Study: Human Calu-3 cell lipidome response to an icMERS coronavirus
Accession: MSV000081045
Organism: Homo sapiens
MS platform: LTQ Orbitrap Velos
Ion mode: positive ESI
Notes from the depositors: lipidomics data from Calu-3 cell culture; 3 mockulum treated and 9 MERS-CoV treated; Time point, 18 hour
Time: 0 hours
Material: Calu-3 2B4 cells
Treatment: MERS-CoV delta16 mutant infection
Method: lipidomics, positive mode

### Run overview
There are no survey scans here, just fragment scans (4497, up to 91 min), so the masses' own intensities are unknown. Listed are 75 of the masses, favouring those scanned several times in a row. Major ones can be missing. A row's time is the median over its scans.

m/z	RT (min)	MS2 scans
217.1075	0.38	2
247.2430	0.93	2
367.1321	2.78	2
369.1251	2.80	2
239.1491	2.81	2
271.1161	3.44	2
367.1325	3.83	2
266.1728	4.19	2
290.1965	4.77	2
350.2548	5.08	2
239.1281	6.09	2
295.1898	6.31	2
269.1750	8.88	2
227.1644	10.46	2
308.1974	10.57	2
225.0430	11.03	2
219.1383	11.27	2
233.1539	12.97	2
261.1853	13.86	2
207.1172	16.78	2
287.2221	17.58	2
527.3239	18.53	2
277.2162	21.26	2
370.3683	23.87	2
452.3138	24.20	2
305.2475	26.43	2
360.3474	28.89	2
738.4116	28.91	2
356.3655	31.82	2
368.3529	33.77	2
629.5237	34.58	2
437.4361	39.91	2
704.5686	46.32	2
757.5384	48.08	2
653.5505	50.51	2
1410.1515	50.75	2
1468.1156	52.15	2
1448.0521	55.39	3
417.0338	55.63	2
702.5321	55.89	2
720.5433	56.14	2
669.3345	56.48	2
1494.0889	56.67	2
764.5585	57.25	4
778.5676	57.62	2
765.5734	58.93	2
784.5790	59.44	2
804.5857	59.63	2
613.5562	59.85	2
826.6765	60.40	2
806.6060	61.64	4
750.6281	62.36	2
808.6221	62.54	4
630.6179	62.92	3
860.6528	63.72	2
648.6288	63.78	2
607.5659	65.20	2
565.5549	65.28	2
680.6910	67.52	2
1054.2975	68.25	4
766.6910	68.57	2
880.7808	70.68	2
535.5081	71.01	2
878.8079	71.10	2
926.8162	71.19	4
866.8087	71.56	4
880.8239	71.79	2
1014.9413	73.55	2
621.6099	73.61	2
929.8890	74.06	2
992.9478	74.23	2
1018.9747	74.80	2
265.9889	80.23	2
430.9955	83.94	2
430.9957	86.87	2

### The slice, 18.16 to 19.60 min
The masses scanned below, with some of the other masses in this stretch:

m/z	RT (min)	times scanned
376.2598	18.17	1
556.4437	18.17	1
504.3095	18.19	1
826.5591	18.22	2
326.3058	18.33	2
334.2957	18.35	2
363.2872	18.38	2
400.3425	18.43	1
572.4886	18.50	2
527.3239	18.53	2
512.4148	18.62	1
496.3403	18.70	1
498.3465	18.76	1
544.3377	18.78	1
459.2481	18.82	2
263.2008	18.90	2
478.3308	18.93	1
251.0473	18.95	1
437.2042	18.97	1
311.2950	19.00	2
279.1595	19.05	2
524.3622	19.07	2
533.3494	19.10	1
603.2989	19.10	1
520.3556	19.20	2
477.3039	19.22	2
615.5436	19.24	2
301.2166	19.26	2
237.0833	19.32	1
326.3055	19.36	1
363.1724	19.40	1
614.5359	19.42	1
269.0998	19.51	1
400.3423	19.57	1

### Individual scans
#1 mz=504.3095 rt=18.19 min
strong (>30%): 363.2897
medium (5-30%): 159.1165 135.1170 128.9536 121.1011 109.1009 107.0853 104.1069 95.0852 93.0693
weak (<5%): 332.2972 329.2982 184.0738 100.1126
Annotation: Fragments are those of a lysophosphatidylethanolamine. Mass fits LPE 20:3, C25H46NO7P, as [M+H]+.
Annotated peaks: 363.2897 C23H39O3+ | 159.1165 C12H15+ | 135.1170 C10H15+ | 121.1011 C9H13+ | 109.1009 C8H13+ | 107.0853 C8H11+ | 100.1126 C6H14N+ | 95.0852 C7H11+ | 93.0693 C7H9+

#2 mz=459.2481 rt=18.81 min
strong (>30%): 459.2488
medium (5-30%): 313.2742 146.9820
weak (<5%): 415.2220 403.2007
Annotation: Tentatively C=COP(=O)(O)OCC(O)COC(=O)CCCCCCCCCCCCCCC or a related isomer (C21H41O7P, [M+Na]+). Likely class: Glycerophospholipids.
Annotated peaks: 459.2488 C21H41NaO7P+ precursor | 415.2220 C19H37NaO6P+ | 313.2742 C19H37O3+ | 146.9820 C2H5NaO4P+
Structure candidates for C21H41O7P [M+Na]+, most likely first: C=COP(=O)(O)OCC(O)COC(=O)CCCCCCCCCCCCCCC: 0.25 | CCCCCCCCCCCCCCCC(=O)OCC(O)COP1(=O)OCCO1 (in silico): 0.10 | none of these: 0.65

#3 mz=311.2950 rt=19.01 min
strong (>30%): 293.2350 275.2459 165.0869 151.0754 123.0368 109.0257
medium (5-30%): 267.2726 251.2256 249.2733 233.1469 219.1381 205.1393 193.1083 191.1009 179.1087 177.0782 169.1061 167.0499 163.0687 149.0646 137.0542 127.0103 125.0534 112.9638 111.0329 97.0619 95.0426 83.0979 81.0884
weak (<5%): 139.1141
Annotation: Ion formula probably C20H39O2+. Some main peaks are unassigned, so the spectrum may be mixed.

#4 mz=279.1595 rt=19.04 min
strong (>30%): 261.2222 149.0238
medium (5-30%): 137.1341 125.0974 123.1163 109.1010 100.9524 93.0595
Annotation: Likely formula C16H22O4 ([M+H]+, ion C16H23O4+). Likely class: Benzene and substituted derivatives. A better scan would help confirm this.
Annotated peaks: 149.0238 C8H5O3+ | 123.1163 C9H15+ | 109.1010 C8H13+
Structure candidates for C16H22O4 [M+H]+, most likely first: Dibutyl phthalate, CCCCOC(=O)c1ccccc1C(=O)OCCCC: 0.27 | Diisobutyl phthalate, CC(C)COC(=O)c1ccccc1C(=O)OCC(C)C: 0.04 | none of these: 0.69

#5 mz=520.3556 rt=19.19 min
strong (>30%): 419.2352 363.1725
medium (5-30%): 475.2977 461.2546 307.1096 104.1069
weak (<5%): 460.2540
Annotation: Tentatively bis(2,4-ditert-butylphenyl) ethyl phosphate, CCOP(=O)(Oc1ccc(C(C)(C)C)cc1C(C)(C)C)Oc1ccc(C(C)(C)C)cc1C(C)(C)C (C30H47O4P, [M+NH4]+).
Annotated peaks: 475.2977 C28H44O4P+ | 419.2352 C24H36O4P+ | 363.1725 C20H28O4P+ | 307.1096 C16H20O4P+
Structure candidates for C30H47O4P [M+NH4]+, most likely first: bis(2,4-ditert-butylphenyl) ethyl phosphate, CCOP(=O)(Oc1ccc(C(C)(C)C)cc1C(C)(C)C)Oc1ccc(C(C)(C)C)cc1C(C)(C)C: 0.62 | none of these: 0.38

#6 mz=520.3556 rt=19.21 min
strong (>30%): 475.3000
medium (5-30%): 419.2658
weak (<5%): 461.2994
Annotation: Ion formula probably C30H51NO4P+. A better scan would help confirm this.

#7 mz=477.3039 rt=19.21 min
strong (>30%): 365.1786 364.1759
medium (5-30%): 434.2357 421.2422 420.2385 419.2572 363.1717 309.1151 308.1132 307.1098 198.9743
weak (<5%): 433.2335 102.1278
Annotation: Ion formula probably C28H44O4P+. What was isolated is the M+2 isotope of that ion.

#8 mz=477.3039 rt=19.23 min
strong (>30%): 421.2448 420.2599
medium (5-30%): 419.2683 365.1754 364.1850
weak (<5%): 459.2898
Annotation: Ion formula probably C28H44O4P+. What was isolated is the M+2 isotope of that ion.

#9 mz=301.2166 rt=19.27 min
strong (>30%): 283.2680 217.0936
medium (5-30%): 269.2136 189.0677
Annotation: Composition C20H29O2+; not identified further. A better scan would help confirm this. Some main peaks are unassigned, so the spectrum may be mixed.

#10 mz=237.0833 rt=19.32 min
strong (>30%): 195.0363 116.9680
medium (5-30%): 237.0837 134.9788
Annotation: Reads as inorganic or metal-containing ion.

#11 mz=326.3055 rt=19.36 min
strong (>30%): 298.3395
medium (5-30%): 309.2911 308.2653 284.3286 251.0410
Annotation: Composition C20H40NO2+; not identified further. A better scan would help confirm this. Some main peaks are unassigned, so the spectrum may be mixed.

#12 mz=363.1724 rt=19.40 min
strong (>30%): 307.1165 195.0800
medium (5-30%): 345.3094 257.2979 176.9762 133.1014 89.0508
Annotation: Ion formula probably C20H28O4P+. Some main peaks are unassigned, so the spectrum may be mixed.

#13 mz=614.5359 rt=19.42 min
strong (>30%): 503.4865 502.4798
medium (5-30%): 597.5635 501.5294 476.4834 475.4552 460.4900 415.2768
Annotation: Reads as inorganic or metal-containing ion. A better scan would help confirm this.

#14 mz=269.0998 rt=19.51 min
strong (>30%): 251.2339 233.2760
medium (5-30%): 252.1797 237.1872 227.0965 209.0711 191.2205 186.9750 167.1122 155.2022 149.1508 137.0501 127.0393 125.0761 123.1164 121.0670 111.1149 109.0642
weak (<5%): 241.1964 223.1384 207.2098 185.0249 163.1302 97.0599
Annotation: Ion formula probably C17H17OS+. A better scan would help confirm this. Some main peaks are unassigned, so the spectrum may be mixed.

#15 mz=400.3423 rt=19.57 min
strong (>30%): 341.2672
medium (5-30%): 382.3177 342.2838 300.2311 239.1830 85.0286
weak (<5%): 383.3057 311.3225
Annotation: Ion formula probably C23H46NO4+.

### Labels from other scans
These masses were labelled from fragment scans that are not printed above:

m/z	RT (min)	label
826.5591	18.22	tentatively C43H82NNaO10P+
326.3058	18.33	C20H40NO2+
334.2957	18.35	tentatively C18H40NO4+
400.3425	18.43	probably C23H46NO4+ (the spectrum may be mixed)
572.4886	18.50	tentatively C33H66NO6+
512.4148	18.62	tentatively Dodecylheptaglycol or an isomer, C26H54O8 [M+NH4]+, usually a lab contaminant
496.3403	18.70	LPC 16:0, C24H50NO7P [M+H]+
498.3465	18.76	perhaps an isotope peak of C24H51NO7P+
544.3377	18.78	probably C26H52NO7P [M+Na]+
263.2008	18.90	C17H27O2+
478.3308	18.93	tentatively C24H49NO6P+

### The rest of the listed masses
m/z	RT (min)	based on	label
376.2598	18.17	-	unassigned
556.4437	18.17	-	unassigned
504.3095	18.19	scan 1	LPE 20:3, C25H46NO7P [M+H]+
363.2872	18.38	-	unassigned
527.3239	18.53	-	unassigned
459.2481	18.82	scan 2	tentatively C=COP(=O)(O)OCC(O)COC(=O)CCCCCCCCCCCCCCC or an isomer, C21H41O7P [M+Na]+
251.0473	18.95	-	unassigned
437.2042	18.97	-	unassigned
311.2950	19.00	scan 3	tentatively C20H39O2+ (the spectrum may be mixed)
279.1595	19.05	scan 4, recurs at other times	probably C16H22O4 [M+H]+ (perhaps background, or a peak's tail)
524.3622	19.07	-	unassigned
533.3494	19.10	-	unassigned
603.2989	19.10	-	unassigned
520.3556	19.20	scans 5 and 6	tentatively bis(2,4-ditert-butylphenyl) ethyl phosphate, C30H47O4P [M+NH4]+, usually a lab contaminant
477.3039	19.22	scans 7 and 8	perhaps an isotope peak of C28H44O4P+
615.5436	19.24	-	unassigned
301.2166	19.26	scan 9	probably C20H29O2+ (the spectrum may be mixed)
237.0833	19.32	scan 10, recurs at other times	probably an inorganic or metal-containing ion (perhaps background, or a peak's tail)
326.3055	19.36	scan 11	probably C20H40NO2+ (the spectrum may be mixed)
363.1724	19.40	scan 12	tentatively C20H28O4P+ (the spectrum may be mixed)
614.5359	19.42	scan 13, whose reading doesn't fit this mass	unassigned
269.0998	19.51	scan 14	tentatively C17H17OS+ (the spectrum may be mixed)
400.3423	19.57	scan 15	tentatively C23H46NO4+